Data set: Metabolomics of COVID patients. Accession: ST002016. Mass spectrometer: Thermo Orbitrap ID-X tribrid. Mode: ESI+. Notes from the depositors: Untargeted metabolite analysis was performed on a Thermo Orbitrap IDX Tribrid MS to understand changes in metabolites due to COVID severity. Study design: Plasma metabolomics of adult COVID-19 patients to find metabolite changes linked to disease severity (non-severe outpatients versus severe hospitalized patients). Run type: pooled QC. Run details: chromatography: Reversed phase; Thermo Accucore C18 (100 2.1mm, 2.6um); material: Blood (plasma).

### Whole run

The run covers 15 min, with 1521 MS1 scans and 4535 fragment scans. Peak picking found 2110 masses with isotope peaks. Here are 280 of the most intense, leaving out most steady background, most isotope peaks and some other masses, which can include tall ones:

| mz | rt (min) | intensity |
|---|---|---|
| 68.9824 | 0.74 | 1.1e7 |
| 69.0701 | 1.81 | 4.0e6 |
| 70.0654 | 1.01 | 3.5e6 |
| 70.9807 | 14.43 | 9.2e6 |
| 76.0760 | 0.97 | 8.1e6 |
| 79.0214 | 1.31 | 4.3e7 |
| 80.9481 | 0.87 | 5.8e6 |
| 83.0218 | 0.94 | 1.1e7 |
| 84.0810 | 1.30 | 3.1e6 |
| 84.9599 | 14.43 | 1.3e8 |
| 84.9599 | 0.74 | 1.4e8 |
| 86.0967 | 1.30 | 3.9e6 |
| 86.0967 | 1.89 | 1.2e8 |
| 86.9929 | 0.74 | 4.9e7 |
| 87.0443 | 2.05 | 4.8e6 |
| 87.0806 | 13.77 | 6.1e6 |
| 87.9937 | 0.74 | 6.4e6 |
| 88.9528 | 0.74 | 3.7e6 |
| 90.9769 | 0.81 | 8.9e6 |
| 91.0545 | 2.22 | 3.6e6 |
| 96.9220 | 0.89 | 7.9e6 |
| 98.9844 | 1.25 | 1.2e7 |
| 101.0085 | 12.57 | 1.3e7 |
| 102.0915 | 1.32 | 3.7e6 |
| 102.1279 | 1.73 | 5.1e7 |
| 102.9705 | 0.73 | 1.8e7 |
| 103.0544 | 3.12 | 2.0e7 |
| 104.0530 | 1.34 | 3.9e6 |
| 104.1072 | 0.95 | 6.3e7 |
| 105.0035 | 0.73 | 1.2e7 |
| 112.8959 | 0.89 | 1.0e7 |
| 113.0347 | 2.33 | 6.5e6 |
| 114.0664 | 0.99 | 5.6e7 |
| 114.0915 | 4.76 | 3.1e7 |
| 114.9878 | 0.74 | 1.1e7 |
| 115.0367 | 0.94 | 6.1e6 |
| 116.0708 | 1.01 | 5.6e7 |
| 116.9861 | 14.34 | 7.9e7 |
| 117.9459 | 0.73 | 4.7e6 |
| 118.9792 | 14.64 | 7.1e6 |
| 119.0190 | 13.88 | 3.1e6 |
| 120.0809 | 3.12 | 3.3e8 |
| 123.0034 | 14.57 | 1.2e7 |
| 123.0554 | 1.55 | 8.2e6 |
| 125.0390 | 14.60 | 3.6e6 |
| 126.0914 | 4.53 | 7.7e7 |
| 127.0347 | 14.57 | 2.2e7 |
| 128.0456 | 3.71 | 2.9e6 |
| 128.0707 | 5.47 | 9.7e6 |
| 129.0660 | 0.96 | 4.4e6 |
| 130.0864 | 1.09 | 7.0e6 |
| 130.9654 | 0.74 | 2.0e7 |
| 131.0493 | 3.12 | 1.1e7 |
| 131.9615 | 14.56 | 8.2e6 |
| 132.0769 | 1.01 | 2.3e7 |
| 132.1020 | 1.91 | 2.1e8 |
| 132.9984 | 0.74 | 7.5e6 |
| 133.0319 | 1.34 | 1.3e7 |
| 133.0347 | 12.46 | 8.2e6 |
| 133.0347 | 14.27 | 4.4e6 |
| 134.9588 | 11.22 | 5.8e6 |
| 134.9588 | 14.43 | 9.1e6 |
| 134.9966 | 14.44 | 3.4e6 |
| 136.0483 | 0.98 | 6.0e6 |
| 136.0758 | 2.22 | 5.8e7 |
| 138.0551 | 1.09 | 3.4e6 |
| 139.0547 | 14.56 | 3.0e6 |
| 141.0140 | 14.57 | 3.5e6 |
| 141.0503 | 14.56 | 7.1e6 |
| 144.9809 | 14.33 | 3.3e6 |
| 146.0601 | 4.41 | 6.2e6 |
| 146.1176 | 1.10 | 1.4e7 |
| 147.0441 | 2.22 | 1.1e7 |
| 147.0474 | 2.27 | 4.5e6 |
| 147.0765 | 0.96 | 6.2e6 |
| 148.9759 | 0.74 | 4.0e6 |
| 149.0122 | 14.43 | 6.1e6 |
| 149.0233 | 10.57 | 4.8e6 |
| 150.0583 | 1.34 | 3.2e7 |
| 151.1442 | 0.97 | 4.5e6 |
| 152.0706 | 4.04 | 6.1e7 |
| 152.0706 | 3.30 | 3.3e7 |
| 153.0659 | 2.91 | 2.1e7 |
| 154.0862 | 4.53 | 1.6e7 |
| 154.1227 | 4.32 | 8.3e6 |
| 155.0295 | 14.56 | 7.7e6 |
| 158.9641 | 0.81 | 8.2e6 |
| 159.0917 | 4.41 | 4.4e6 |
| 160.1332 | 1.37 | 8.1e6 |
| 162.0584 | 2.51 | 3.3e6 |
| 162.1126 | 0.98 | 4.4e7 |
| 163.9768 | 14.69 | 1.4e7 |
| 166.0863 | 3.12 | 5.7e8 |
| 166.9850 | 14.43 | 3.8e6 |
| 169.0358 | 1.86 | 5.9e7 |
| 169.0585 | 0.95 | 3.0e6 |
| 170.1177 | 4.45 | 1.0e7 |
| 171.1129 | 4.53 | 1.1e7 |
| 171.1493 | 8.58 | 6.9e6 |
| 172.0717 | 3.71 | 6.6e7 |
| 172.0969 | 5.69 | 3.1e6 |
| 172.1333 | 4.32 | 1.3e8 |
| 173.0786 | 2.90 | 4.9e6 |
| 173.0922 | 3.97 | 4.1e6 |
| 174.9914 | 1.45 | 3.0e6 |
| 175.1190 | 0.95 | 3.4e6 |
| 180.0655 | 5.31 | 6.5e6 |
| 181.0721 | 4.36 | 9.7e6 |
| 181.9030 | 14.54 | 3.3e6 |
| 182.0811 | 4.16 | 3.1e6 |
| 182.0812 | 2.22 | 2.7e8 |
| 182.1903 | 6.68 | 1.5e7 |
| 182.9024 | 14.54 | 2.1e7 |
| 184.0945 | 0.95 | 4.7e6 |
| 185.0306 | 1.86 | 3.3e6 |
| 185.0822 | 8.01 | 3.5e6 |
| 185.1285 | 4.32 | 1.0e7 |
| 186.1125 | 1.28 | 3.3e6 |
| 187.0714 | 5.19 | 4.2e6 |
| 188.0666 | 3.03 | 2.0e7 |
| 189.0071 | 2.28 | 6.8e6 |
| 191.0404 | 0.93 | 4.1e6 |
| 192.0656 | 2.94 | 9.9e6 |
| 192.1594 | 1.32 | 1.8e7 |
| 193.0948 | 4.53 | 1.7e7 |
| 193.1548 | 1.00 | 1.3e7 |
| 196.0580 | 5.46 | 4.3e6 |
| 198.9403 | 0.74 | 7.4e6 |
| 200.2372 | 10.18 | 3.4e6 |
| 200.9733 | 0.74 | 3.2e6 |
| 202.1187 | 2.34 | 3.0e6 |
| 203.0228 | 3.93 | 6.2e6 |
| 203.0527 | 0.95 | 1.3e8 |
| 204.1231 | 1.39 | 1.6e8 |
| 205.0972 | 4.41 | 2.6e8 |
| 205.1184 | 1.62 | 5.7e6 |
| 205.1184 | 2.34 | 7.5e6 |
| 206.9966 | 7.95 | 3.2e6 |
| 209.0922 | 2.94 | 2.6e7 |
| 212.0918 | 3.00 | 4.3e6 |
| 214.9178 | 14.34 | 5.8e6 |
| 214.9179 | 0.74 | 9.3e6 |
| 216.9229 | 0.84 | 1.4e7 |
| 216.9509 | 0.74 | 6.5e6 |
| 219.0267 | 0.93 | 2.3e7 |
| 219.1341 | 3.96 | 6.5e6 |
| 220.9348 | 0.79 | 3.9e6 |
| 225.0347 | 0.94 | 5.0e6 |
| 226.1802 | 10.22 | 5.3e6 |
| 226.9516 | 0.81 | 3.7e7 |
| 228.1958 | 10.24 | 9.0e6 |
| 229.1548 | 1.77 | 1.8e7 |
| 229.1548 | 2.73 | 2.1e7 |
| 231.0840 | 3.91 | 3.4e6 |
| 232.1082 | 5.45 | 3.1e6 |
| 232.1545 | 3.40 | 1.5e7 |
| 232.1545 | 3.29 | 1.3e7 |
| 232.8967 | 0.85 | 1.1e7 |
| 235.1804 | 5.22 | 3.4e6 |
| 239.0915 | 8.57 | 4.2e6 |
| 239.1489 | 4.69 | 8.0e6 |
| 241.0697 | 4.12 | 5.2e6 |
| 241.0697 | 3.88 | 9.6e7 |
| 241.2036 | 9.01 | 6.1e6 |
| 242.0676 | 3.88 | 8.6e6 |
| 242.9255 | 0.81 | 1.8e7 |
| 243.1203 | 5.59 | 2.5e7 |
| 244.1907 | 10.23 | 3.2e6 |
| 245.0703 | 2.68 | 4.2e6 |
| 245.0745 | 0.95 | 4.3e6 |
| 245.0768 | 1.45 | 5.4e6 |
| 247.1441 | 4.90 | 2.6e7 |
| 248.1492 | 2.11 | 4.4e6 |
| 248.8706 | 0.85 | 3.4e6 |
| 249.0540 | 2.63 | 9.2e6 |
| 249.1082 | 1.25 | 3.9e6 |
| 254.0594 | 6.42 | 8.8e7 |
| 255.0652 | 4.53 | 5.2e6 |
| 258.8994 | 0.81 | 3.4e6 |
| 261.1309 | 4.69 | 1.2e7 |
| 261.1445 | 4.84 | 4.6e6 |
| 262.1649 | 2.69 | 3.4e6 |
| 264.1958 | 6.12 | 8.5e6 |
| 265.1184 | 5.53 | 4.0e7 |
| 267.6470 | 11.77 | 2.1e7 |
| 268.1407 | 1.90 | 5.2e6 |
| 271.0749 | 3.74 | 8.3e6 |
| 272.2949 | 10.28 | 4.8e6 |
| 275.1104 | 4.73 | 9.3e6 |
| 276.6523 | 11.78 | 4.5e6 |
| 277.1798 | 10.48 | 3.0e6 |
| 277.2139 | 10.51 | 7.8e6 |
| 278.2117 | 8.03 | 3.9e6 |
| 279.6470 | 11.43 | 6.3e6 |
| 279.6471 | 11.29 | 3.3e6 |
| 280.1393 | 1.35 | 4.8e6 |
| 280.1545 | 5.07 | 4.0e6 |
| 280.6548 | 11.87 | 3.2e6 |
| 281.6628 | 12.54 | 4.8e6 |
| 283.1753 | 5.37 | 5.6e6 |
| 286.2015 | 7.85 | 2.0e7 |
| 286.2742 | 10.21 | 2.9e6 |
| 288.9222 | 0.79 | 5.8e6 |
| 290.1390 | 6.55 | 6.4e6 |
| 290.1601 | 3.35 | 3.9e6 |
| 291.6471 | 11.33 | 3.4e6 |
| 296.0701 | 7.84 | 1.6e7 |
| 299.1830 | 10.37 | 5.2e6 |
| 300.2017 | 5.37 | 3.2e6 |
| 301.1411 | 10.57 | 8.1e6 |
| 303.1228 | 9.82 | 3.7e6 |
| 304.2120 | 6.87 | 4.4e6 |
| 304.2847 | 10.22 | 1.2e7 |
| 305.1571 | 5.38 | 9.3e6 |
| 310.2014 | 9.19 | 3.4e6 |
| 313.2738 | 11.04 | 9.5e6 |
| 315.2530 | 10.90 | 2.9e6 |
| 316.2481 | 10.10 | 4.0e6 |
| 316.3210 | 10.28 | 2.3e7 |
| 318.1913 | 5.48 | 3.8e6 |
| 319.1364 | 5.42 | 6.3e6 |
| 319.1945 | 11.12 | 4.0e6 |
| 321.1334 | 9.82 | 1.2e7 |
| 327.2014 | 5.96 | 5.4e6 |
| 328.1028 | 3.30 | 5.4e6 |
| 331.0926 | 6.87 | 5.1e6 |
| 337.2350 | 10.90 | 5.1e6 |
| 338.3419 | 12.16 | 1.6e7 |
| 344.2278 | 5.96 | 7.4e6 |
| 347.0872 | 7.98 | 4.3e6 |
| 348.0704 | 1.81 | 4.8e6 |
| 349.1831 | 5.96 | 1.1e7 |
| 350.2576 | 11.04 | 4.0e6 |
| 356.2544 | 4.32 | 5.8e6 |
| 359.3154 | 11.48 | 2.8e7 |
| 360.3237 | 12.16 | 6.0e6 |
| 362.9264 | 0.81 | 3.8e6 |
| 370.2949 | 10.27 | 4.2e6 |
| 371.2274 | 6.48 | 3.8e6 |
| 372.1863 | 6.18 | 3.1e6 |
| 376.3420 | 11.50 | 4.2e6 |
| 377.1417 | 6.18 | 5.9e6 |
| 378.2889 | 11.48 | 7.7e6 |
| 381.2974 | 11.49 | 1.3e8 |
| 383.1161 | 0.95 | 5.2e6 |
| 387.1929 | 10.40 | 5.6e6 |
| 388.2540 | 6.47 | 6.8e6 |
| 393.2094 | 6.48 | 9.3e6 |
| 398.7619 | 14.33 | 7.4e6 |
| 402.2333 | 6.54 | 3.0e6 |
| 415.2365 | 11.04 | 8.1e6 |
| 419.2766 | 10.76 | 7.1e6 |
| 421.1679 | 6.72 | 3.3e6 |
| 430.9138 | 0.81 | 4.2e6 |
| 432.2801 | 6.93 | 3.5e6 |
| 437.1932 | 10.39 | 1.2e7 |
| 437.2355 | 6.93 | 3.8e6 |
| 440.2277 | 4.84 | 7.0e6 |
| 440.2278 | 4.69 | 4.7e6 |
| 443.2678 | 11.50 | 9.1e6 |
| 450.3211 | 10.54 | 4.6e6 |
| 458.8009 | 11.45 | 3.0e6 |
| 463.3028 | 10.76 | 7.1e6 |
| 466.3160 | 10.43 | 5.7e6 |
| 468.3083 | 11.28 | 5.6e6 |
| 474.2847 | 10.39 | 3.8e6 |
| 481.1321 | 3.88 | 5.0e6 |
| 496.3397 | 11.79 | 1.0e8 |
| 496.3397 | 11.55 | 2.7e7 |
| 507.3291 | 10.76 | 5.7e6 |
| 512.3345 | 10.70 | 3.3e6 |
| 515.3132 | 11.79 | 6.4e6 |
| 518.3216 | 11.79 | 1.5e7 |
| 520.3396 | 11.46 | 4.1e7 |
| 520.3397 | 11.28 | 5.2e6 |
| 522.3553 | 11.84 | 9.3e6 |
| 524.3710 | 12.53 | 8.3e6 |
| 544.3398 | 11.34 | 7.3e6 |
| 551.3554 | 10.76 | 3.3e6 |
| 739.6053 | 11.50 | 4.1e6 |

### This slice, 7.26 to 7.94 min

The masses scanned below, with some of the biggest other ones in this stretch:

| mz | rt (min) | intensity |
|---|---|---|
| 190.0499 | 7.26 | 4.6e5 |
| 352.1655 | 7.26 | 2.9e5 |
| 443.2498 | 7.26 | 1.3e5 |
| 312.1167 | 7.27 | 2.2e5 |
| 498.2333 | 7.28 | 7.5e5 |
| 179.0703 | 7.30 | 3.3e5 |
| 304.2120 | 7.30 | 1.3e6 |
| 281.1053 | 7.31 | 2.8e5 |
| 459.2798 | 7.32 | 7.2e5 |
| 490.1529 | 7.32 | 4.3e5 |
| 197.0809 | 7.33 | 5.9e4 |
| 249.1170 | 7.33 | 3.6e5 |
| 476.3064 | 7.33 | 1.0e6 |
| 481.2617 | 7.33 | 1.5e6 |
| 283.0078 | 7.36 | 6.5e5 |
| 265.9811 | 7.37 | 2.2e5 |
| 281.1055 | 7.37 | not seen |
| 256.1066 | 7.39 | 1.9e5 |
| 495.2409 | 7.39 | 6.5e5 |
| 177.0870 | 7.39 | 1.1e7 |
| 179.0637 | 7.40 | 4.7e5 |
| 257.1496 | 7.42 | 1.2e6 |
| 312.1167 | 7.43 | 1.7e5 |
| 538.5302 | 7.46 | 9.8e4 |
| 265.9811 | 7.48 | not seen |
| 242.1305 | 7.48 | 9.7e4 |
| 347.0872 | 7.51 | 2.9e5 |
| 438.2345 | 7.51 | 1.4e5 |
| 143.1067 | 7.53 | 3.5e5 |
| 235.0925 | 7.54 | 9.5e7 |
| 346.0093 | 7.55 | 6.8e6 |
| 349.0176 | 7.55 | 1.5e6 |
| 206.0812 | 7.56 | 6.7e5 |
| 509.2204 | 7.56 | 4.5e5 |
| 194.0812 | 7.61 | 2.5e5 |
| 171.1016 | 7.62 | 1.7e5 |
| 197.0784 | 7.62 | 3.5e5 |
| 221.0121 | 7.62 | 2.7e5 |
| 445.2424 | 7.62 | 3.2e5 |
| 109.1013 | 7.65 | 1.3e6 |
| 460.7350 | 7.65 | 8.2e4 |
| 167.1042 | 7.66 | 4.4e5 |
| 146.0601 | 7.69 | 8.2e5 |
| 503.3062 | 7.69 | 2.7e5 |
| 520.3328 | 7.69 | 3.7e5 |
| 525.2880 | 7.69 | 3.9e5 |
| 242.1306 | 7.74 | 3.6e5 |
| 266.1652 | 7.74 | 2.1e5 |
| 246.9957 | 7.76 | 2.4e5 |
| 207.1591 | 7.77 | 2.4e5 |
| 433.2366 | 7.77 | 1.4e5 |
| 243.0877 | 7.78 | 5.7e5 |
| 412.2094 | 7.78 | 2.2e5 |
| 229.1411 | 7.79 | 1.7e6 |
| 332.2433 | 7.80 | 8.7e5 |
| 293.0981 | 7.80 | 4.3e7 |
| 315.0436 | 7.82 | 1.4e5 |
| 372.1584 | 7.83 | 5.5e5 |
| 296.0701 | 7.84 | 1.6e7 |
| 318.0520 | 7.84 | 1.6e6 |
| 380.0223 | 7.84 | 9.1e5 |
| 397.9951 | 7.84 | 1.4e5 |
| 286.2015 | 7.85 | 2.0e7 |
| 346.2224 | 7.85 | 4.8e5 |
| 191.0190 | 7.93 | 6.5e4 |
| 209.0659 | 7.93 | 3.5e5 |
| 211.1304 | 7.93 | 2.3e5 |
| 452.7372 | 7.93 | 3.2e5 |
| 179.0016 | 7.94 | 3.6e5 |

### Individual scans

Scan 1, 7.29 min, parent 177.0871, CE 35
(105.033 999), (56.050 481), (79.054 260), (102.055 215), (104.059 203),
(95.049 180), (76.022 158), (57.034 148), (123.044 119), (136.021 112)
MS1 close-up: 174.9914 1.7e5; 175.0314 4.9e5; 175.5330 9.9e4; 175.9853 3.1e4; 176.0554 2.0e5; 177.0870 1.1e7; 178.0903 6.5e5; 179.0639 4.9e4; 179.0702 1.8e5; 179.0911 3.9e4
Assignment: Tentative composition C6H13N2O4+. Much of the strong signal is not assigned to this ion.

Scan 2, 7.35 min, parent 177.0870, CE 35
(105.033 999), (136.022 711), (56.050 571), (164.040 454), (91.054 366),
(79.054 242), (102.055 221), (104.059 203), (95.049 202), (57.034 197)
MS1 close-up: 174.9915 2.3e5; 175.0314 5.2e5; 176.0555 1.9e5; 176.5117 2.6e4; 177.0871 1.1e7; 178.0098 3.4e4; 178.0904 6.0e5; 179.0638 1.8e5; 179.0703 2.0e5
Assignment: Tentative composition C6H13N2O4+. Much of the strong signal is not assigned to this ion.

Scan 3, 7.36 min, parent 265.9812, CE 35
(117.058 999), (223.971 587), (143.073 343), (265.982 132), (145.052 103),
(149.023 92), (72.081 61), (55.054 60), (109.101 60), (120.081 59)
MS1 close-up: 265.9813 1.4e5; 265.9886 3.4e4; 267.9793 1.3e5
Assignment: Tentative composition C11H9BrNO2+.
Peaks:
  117.058: C8H7N+•
  143.073: C10H9N+•
  145.052: C9H7NO+•
  223.971: C9H7BrNO+ (C2H2O lost)
  265.982: C11H9BrNO2+ (precursor)

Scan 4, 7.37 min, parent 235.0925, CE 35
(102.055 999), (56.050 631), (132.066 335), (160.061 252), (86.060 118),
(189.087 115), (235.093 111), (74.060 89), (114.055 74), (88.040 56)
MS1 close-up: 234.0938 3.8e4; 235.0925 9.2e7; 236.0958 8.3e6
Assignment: Likely Ethylenediaminetriacetic acid, O=C(O)CNCCN(CC(=O)O)CC(=O)O (C8H14N2O6, [M+H]+).
Peaks:
  56.050: C3H6N+
  74.060: C3H8NO+
  86.060: C4H8NO+
  88.040: C3H6NO2+
  102.055: C4H8NO2+ (piece *CCNCC(=O)O)
  114.055: C5H8NO2+
  132.066: C5H10NO3+
  160.061: C6H10NO4+ (piece *CCN(CC(=O)O)CC(=O)O)
  189.087: C7H13N2O4+ (CH2O2 lost)
  235.093: C8H15N2O6+ (precursor)
Structure candidates for C8H14N2O6 [M+H]+, most likely first:
  Ethylenediaminetriacetic acid, O=C(O)CNCCN(CC(=O)O)CC(=O)O (71%)
  not listed (29%)

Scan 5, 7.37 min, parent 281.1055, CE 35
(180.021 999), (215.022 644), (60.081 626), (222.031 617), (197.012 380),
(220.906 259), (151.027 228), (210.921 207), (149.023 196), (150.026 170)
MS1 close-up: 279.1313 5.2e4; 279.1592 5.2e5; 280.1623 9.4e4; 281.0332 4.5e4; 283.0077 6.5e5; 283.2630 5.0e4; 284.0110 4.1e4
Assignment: Precursor loses C3H9N to 222.031. Fragments with one fitting formula: 60.081 C3H10N+.

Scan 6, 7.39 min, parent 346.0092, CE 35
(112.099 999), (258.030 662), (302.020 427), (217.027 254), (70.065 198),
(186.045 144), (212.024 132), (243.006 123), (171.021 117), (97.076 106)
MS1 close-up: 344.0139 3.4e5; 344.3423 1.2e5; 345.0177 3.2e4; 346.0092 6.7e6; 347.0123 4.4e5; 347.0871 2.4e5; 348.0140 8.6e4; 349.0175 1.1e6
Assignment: Precursor loses CO2 to 302.020. Fragments with one fitting formula: 97.076 C5H9N2+, 70.065 C4H8N+.

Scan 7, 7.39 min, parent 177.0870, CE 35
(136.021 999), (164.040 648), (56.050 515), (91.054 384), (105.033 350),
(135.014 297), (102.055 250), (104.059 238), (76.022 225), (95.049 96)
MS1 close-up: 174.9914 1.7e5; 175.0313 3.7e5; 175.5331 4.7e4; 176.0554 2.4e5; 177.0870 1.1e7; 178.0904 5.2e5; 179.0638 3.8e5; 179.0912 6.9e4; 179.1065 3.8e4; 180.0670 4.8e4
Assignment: Tentative composition C6H13N2O4+. Much of the strong signal is not assigned to this ion.

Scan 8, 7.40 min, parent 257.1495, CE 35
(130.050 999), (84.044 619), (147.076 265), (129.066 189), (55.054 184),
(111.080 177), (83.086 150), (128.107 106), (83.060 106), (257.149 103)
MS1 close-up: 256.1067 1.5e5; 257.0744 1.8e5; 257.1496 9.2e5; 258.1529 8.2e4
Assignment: Likely formula C12H20N2O4 ([M+H]+, ion C12H21N2O4+).
Peaks:
  55.054: C4H7+
  83.060: C4H7N2+
  83.086: C6H11+
  84.044: C4H6NO+
  111.080: C7H11O+
  128.107: C7H14NO+
  129.066: C5H9N2O2+
  130.050: C5H8NO3+
  147.076: C5H11N2O3+
  257.149: C12H21N2O4+ (precursor)
Structure candidates for C12H20N2O4 [M+H]+, most likely first:
  N(2)-[(2E)-3-methylhex-2-enoyl]-glutamine, CCCC(C)=CC(=O)NC(CCC(N)=O)C(=O)O (17%)
  5-amino-2-(hept-2-enoylamino)-5-oxopentanoic acid, CCCCC=CC(=O)NC(CCC(N)=O)C(=O)O (in silico) (6%)
  not listed (77%)

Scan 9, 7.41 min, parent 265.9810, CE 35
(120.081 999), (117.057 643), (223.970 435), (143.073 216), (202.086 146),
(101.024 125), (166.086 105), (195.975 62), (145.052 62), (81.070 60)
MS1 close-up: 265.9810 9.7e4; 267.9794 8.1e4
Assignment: Tentative composition C11H9BrNO2+. This scan alone may not settle the call. Much of the strong signal is not assigned to this ion.

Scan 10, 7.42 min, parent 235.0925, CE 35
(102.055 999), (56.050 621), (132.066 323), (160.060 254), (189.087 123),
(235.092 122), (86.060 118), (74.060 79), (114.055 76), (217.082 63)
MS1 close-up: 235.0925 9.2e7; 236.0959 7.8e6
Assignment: Likely Ethylenediaminetriacetic acid, O=C(O)CNCCN(CC(=O)O)CC(=O)O (C8H14N2O6, [M+H]+).
Peaks:
  56.050: C3H6N+
  74.060: C3H8NO+
  86.060: C4H8NO+
  102.055: C4H8NO2+ (piece *CCNCC(=O)O)
  114.055: C5H8NO2+
  132.066: C5H10NO3+
  160.060: C6H10NO4+ (piece *CCN(CC(=O)O)CC(=O)O)
  189.087: C7H13N2O4+ (CH2O2 lost)
  217.082: C8H13N2O5+ (H2O lost)
  235.092: C8H15N2O6+ (precursor)
Structure candidates for C8H14N2O6 [M+H]+, most likely first:
  Ethylenediaminetriacetic acid, O=C(O)CNCCN(CC(=O)O)CC(=O)O (71%)
  not listed (29%)

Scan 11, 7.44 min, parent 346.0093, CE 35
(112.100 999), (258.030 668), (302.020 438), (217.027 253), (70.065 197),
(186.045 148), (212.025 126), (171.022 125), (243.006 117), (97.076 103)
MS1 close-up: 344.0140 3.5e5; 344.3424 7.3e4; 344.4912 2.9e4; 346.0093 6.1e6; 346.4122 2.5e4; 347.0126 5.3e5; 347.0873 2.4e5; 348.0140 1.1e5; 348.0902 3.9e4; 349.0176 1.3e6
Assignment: Precursor loses CO2 to 302.020. Fragments with one fitting formula: 97.076 C5H9N2+, 70.065 C4H8N+.

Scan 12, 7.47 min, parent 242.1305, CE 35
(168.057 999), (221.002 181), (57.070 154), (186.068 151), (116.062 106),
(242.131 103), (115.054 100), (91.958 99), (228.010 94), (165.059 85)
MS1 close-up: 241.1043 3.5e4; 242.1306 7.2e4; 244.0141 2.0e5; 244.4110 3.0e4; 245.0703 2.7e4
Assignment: Likely threo-Dihydrobupropion, CC(NC(C)(C)C)C(O)c1cccc(Cl)c1 (C13H20ClNO, [M+H]+).
Peaks:
  57.070: C4H9+ (piece *C(C)(C)C)
  115.054: C9H7+
  116.062: C9H8+•
  168.057: C9H11ClN+ (C4H10O lost)
  186.068: C9H13ClNO+ (piece *NC(C)C(O)c1cccc(Cl)c1)
  242.131: C13H21ClNO+ (precursor)
Structure candidates for C13H20ClNO [M+H]+, most likely first:
  threo-Dihydrobupropion, CC(NC(C)(C)C)C(O)c1cccc(Cl)c1 (89%)
  not listed (11%)

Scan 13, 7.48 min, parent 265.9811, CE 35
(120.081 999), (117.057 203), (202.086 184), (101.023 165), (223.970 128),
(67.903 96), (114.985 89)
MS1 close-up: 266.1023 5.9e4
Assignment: Tentative composition C11H9BrNO2+. This scan alone may not settle the call. Much of the strong signal is not assigned to this ion.

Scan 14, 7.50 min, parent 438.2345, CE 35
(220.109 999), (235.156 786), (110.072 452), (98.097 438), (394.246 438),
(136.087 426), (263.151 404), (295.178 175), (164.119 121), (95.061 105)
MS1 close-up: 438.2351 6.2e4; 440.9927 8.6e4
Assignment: Precursor loses C8H13NO5 to 235.156. Fragments with one fitting formula: 164.119 C9H14N3+, 136.087 C7H10N3+, 110.072 C5H8N3+, 98.097 C6H12N+, 95.061 C5H7N2+.

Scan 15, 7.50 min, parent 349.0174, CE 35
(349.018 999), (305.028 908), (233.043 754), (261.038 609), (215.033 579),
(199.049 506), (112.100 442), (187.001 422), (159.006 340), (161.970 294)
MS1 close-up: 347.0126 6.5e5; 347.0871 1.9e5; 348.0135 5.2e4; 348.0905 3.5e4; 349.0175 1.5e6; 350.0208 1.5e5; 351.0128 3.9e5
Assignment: Precursor loses CO2 to 305.028.

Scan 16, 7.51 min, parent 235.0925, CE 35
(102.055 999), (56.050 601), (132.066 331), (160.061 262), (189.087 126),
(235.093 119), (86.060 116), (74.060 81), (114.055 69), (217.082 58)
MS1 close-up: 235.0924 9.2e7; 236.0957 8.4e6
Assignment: Likely Ethylenediaminetriacetic acid, O=C(O)CNCCN(CC(=O)O)CC(=O)O (C8H14N2O6, [M+H]+).
Peaks:
  56.050: C3H6N+
  74.060: C3H8NO+
  86.060: C4H8NO+
  102.055: C4H8NO2+ (piece *CCNCC(=O)O)
  114.055: C5H8NO2+
  132.066: C5H10NO3+
  160.061: C6H10NO4+ (piece *CCN(CC(=O)O)CC(=O)O)
  189.087: C7H13N2O4+ (CH2O2 lost)
  217.082: C8H13N2O5+ (H2O lost)
  235.093: C8H15N2O6+ (precursor)
Structure candidates for C8H14N2O6 [M+H]+, most likely first:
  Ethylenediaminetriacetic acid, O=C(O)CNCCN(CC(=O)O)CC(=O)O (71%)
  not listed (29%)

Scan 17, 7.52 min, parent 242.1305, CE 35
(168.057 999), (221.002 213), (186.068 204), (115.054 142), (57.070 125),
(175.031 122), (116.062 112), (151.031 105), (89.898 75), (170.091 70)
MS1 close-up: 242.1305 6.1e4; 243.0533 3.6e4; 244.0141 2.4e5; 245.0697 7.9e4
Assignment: Likely threo-Dihydrobupropion, CC(NC(C)(C)C)C(O)c1cccc(Cl)c1 (C13H20ClNO, [M+H]+).
Peaks:
  57.070: C4H9+ (piece *C(C)(C)C)
  115.054: C9H7+
  116.062: C9H8+•
  168.057: C9H11ClN+ (C4H10O lost)
  186.068: C9H13ClNO+ (piece *NC(C)C(O)c1cccc(Cl)c1)
Structure candidates for C13H20ClNO [M+H]+, most likely first:
  threo-Dihydrobupropion, CC(NC(C)(C)C)C(O)c1cccc(Cl)c1 (90%)
  not listed (10%)

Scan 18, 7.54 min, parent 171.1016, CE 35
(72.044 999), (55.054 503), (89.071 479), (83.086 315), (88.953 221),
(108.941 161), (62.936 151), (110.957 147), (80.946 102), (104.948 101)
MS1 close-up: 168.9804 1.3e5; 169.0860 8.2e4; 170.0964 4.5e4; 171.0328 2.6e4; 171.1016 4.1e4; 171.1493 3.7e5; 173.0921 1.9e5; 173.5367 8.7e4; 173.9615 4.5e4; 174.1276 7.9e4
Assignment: Likely formula C9H14O3 ([M+H]+, ion C9H15O3+). Much of the strong signal is not assigned to this ion. The spectrum may be mixed.

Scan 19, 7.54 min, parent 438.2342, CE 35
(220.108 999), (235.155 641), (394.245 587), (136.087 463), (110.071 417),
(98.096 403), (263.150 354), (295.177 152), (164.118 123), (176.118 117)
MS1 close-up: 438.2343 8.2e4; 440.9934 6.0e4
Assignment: Precursor loses CO2 to 394.245, C8H13NO5 to 235.155. Fragments with one fitting formula: 164.118 C9H14N3+, 136.087 C7H10N3+, 110.071 C5H8N3+, 98.096 C6H12N+.

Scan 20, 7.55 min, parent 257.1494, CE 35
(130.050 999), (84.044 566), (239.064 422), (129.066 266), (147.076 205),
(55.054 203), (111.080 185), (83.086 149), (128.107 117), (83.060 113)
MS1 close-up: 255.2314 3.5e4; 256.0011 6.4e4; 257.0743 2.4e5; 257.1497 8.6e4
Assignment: Likely formula C12H20N2O4 ([M+H]+, ion C12H21N2O4+). Likely class: Carboxylic acids and derivatives. The spectrum may be mixed.
Peaks:
  55.054: C4H7+
  83.060: C4H7N2+
  83.086: C6H11+
  84.044: C4H6NO+
  111.080: C7H11O+
  128.107: C7H14NO+
  129.066: C5H9N2O2+
  130.050: C5H8NO3+
  147.076: C5H11N2O3+
Structure candidates for C12H20N2O4 [M+H]+, most likely first:
  N(2)-[(2E)-3-methylhex-2-enoyl]-glutamine, CCCC(C)=CC(=O)NC(CCC(N)=O)C(=O)O (17%)
  5-amino-2-(hept-2-enoylamino)-5-oxopentanoic acid, CCCCC=CC(=O)NC(CCC(N)=O)C(=O)O (in silico) (6%)
  not listed (77%)

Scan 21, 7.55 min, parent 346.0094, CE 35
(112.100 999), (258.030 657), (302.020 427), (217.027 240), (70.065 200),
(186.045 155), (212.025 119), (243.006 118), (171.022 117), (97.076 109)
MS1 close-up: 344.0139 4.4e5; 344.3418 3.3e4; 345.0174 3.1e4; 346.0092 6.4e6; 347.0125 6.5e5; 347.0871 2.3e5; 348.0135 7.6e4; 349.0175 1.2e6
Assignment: Precursor loses CO2 to 302.020. Fragments with one fitting formula: 97.076 C5H9N2+, 70.065 C4H8N+.

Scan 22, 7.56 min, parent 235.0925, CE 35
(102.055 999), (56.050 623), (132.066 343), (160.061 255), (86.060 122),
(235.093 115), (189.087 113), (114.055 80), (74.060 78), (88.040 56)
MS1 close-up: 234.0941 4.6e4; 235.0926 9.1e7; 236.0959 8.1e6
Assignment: Likely Ethylenediaminetriacetic acid, O=C(O)CNCCN(CC(=O)O)CC(=O)O (C8H14N2O6, [M+H]+).
Peaks:
  56.050: C3H6N+
  74.060: C3H8NO+
  86.060: C4H8NO+
  88.040: C3H6NO2+
  102.055: C4H8NO2+ (piece *CCNCC(=O)O)
  114.055: C5H8NO2+
  132.066: C5H10NO3+
  160.061: C6H10NO4+ (piece *CCN(CC(=O)O)CC(=O)O)
  189.087: C7H13N2O4+ (CH2O2 lost)
  235.093: C8H15N2O6+ (precursor)
Structure candidates for C8H14N2O6 [M+H]+, most likely first:
  Ethylenediaminetriacetic acid, O=C(O)CNCCN(CC(=O)O)CC(=O)O (71%)
  not listed (29%)

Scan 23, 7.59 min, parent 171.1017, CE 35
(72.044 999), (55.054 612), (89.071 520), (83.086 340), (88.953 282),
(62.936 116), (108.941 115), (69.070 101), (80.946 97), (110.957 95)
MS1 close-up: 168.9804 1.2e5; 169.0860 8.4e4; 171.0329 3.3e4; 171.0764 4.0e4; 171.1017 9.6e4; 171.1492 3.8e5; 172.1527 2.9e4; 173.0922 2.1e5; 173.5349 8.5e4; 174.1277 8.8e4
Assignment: Likely formula C9H14O3 ([M+H]+, ion C9H15O3+). Much of the strong signal is not assigned to this ion. The spectrum may be mixed.

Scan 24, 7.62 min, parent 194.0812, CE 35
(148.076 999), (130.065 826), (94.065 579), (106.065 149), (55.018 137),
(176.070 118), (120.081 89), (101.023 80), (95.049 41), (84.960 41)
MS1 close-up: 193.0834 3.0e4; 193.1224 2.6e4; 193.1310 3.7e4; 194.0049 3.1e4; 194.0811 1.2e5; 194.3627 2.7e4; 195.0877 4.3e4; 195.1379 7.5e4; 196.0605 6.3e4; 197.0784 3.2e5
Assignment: [M+H]+ of C10H11NO3; best candidate, uncertain: 4-(2-aminophenyl)-4-oxobutanoic acid, Nc1ccccc1C(=O)CCC(=O)O.
Peaks:
  55.018: C3H3O+
  94.065: C6H8N+
  95.049: C6H7O+ (C4H5NO2 lost)
  101.023: C4H5O3+ (C6H7N lost)
  106.065: C7H8N+ (C3H4O3 lost)
  120.081: C8H10N+ (C2H2O3 lost)
  130.065: C9H8N+ (CH2O2 + H2O lost)
  148.076: C9H10NO+ (CH2O2 lost)
  176.070: C10H10NO2+ (H2O lost)
Structure candidates for C10H11NO3 [M+H]+, most likely first:
  4-(2-aminophenyl)-4-oxobutanoic acid, Nc1ccccc1C(=O)CCC(=O)O (52%)
  not listed (48%)

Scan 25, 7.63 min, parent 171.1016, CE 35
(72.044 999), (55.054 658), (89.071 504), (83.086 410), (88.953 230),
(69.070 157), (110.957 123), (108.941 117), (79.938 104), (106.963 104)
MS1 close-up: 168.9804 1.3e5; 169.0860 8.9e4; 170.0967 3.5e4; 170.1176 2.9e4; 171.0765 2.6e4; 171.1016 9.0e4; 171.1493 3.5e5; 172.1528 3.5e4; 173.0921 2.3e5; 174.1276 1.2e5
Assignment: Likely formula C9H14O3 ([M+H]+, ion C9H15O3+). Much of the strong signal is not assigned to this ion. The spectrum may be mixed.

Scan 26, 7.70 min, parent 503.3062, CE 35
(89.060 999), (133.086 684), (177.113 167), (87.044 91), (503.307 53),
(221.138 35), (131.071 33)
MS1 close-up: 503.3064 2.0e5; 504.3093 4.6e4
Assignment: Putatively undecaethylene glycol (C22H46O12, [M+H]+): OCCOCCOCCOCCOCCOCCOCCOCCOCCOCCOCCO Stereochemistry is not determined.
Peaks:
  87.044: C4H7O2+
  89.060: C4H9O2+ (piece *CCOCCO)
  131.071: C6H11O3+
  133.086: C6H13O3+ (piece *CCOCCOCCO)
  177.113: C8H17O4+ (piece *CCOCCOCCOCCO)
  221.138: C10H21O5+ (piece *CCOCCOCCOCCOCCO)
  503.307: C22H47O12+ (precursor)

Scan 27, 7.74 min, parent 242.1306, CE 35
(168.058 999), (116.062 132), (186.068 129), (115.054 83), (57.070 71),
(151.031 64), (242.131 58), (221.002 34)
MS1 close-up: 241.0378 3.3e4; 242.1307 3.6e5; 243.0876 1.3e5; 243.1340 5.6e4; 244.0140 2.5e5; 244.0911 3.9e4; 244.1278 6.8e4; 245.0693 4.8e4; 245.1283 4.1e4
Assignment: C13H20ClNO, seen as [M+H]+; assigned to threo-Dihydrobupropion, CC(NC(C)(C)C)C(O)c1cccc(Cl)c1.
Peaks:
  57.070: C4H9+ (piece *C(C)(C)C)
  115.054: C9H7+
  116.062: C9H8+•
  168.058: C9H11ClN+ (C4H10O lost)
  186.068: C9H13ClNO+ (piece *NC(C)C(O)c1cccc(Cl)c1)
  242.131: C13H21ClNO+ (precursor)
Structure candidates for C13H20ClNO [M+H]+, most likely first:
  threo-Dihydrobupropion, CC(NC(C)(C)C)C(O)c1cccc(Cl)c1 (91%)
  not listed (9%)

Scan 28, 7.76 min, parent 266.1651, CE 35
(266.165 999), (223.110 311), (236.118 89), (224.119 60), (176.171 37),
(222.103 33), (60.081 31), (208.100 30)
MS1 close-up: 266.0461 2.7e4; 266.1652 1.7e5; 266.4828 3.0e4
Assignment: Likely formula C17H19N3 ([M+H]+, ion C17H20N3+).
Peaks:
  60.081: C3H10N+
  222.103: C14H12N3+ (C3H8 lost)
  223.110: C14H13N3+•
  224.119: C14H14N3+ (C3H6 lost)
  236.118: C15H14N3+ (C2H6 lost)
  266.165: C17H20N3+ (precursor)

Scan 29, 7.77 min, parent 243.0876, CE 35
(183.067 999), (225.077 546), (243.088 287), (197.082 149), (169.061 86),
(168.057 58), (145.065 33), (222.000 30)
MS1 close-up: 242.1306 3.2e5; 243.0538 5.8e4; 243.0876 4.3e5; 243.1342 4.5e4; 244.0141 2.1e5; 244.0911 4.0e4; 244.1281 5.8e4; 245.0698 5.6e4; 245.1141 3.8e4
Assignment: [M+H]+ of C12H10N4O2; best candidate, uncertain: 3-([1,2,4]triazolo[3,4-a]phthalazin-3-yl)propanoic acid, O=C(O)CCc1nnc2c3ccccc3cnn12.
Peaks:
  183.067: C10H7N4+ (C2H4O2 lost)
  197.082: C11H9N4+ (CH2O2 lost)
  225.077: C12H9N4O+ (H2O lost)
  243.088: C12H11N4O2+ (precursor)
Structure candidates for C12H10N4O2 [M+H]+, most likely first:
  3-([1,2,4]triazolo[3,4-a]phthalazin-3-yl)propanoic acid, O=C(O)CCc1nnc2c3ccccc3cnn12 (55%)
  O=C(O)CCN1N=Cc2cccc3cnnc1c23 (11%)
  3-([1,2,4]triazolo[1,5-c]quinazolin-2-yl)propanoic acid, O=C(O)CCc1nc2c3ccccc3ncn2n1 (6%)
  not listed (28%)

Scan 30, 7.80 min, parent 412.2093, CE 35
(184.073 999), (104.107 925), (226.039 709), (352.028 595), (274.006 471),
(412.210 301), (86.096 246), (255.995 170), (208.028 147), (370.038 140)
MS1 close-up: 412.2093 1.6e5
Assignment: Likely formula C17H34NO8P ([M+H]+, ion C17H35NO8P+).
Peaks:
  86.096: C5H12N+
  104.107: C5H14NO+
  184.073: C5H15NO4P+
  208.028: C10H9O3P+•
  226.039: C10H11O4P+•
  412.210: C17H35NO8P+ (precursor)

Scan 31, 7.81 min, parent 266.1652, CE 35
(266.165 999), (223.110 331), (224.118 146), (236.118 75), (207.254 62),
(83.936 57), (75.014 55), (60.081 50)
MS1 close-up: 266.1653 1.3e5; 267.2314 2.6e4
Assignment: Likely formula C17H19N3 ([M+H]+, ion C17H20N3+).
Peaks:
  60.081: C3H10N+
  223.110: C14H13N3+•
  224.118: C14H14N3+ (C3H6 lost)
  236.118: C15H14N3+ (C2H6 lost)
  266.165: C17H20N3+ (precursor)

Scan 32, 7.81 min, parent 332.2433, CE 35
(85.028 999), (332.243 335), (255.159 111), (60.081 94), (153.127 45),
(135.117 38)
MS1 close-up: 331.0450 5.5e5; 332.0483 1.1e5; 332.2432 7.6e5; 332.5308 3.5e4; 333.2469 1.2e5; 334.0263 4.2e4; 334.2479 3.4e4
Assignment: Lipid: CAR 10:0;O (C17H33NO5, [M+H]+). Only the carbons, unsaturation and extra oxygens of the chain are known.
Peaks:
  60.081: C3H10N+
  85.028: C4H5O2+
  153.127: C10H17O+
  255.159: C14H23O4+
  332.243: C17H34NO5+ (precursor)

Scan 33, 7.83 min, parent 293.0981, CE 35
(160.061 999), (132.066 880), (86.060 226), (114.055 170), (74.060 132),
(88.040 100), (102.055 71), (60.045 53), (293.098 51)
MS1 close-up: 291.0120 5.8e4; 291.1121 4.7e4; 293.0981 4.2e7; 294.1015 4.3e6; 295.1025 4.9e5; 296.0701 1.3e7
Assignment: Putatively EDTA (C10H16N2O8, [M+H]+): O=C(O)CN(CCN(CC(=O)O)CC(=O)O)CC(=O)O.
Peaks:
  60.045: C2H6NO+
  74.060: C3H8NO+
  86.060: C4H8NO+
  88.040: C3H6NO2+
  102.055: C4H8NO2+
  114.055: C5H8NO2+
  132.066: C5H10NO3+
  160.061: C6H10NO4+ (piece *CCN(CC(=O)O)CC(=O)O)
  293.098: C10H17N2O8+ (precursor)

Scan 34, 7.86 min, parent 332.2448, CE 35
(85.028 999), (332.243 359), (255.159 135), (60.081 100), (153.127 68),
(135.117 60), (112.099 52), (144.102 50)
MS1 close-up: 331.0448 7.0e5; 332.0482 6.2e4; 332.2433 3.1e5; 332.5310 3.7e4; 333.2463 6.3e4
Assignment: Ion formula C17H34NO5+; adduct and structure open.
Peaks:
  60.081: C3H10N+
  85.028: C4H5O2+
  135.117: C10H15+
  144.102: C7H14NO2+
  153.127: C10H17O+
  255.159: C14H23O4+
  332.243: C17H34NO5+ (precursor)

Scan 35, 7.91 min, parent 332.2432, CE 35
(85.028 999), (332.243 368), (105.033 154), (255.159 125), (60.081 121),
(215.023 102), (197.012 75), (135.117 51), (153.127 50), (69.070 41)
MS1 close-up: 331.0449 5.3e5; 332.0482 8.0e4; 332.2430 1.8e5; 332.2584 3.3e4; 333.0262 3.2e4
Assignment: acylcarnitine; CAR 10:0;O; C17H33NO5; [M+H]+. Only the carbons, unsaturation and extra oxygens of the chain are known.
Peaks:
  60.081: C3H10N+
  69.070: C5H9+
  85.028: C4H5O2+
  105.033: C7H5O+
  135.117: C10H15+
  153.127: C10H17O+
  255.159: C14H23O4+
  332.243: C17H34NO5+ (precursor)

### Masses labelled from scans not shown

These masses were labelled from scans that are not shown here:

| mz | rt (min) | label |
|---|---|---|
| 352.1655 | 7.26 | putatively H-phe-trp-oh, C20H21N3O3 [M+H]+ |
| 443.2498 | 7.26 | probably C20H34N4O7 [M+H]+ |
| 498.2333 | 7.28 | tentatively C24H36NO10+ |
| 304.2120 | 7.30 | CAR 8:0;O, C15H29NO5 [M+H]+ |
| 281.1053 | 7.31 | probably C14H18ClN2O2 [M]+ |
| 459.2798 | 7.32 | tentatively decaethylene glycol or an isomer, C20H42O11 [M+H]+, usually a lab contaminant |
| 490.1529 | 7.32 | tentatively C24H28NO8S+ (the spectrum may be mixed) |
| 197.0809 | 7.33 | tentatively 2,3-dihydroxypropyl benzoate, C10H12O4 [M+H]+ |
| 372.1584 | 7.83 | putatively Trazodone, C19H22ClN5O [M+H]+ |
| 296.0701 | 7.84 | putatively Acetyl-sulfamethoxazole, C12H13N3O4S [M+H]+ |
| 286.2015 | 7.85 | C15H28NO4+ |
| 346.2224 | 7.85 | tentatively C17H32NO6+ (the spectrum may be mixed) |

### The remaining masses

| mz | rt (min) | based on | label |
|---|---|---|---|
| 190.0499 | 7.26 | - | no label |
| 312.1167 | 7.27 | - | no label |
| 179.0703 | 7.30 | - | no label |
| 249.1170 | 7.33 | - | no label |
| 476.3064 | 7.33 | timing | probably [M+NH4]+ of the molecule that gives 459.2798 (tentatively decaethylene glycol or an isomer), usually a lab contaminant |
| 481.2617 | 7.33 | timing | probably [M+Na]+ of the molecule that gives 459.2798 (tentatively decaethylene glycol or an isomer), usually a lab contaminant |
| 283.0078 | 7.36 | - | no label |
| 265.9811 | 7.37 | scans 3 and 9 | tentatively C11H9BrNO2+ |
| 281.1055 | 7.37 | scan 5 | no label |
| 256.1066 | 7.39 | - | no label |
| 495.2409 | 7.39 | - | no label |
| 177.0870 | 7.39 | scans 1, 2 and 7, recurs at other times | tentatively C6H13N2O4+ (the spectrum may be mixed) (perhaps background, or a peak's tail) |
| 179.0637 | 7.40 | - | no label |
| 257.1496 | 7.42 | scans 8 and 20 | probably C12H20N2O4 [M+H]+ |
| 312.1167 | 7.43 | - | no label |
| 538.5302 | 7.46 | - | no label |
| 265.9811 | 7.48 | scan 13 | tentatively C11H9BrNO2+ (the spectrum may be mixed) (not in the survey scan, so doubtful) |
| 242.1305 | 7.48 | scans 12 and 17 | likely threo-Dihydrobupropion, C13H20ClNO [M+H]+ |
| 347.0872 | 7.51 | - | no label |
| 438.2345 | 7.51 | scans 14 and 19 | no label |
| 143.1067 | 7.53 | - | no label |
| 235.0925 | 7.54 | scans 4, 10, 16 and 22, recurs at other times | likely Ethylenediaminetriacetic acid, C8H14N2O6 [M+H]+ (perhaps background, or a peak's tail) |
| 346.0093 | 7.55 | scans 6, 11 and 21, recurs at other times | no label (perhaps background, or a peak's tail) |
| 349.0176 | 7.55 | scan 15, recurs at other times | no label (perhaps background, or a peak's tail) |
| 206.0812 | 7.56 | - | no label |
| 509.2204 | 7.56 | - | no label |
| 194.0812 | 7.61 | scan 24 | tentatively 4-(2-aminophenyl)-4-oxobutanoic acid, C10H11NO3 [M+H]+ |
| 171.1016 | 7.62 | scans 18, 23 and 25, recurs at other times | probably C9H14O3 [M+H]+ (the spectrum may be mixed) (perhaps background, or a peak's tail) |
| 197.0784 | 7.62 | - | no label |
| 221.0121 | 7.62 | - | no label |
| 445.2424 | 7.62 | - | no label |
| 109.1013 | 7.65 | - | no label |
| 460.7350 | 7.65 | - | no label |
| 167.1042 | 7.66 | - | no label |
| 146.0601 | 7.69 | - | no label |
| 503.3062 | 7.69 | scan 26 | putatively undecaethylene glycol, C22H46O12 [M+H]+, usually a lab contaminant |
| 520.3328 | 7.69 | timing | probably [M+NH4]+ of the molecule that gives 503.3062 (putatively undecaethylene glycol), usually a lab contaminant |
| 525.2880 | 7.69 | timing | probably [M+Na]+ of the molecule that gives 503.3062 (putatively undecaethylene glycol), usually a lab contaminant |
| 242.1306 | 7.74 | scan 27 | threo-Dihydrobupropion, C13H20ClNO [M+H]+ |
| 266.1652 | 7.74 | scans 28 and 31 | probably C17H19N3 [M+H]+ |
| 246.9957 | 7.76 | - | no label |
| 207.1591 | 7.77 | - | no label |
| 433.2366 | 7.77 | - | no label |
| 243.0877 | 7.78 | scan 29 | tentatively 3-([1,2,4]triazolo[3,4-a]phthalazin-3-yl)propanoic acid, C12H10N4O2 [M+H]+ |
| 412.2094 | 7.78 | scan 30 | probably C17H34NO8P [M+H]+ |
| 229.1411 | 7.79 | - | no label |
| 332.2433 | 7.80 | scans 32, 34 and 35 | CAR 10:0;O, C17H33NO5 [M+H]+ |
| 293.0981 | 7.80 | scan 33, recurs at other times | putatively EDTA, C10H16N2O8 [M+H]+, usually a lab contaminant (perhaps background, or a peak's tail) |
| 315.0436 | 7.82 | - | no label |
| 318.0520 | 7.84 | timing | probably [M+Na]+ of the molecule that gives 296.0701 (putatively Acetyl-sulfamethoxazole) |
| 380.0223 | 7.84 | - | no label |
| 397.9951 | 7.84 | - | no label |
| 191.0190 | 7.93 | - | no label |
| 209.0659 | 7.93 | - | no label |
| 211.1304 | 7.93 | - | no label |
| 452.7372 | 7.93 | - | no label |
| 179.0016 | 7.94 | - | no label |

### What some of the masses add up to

- At 7.32 min, 3 masses probably come from one molecule, tentatively decaethylene glycol or an isomer (C20H42O11), usually a lab contaminant: 459.2798 [M+H]+, 481.2617 [M+Na]+ and 476.3064 [M+NH4]+.
- At 7.69 min, 3 masses probably come from one molecule, putatively undecaethylene glycol (C22H46O12), usually a lab contaminant: 503.3062 [M+H]+, 525.2880 [M+Na]+ and 520.3328 [M+NH4]+.
- At 7.84 min, 2 masses probably come from one molecule, putatively Acetyl-sulfamethoxazole (C12H13N3O4S): 296.0701 [M+H]+ and 318.0520 [M+Na]+.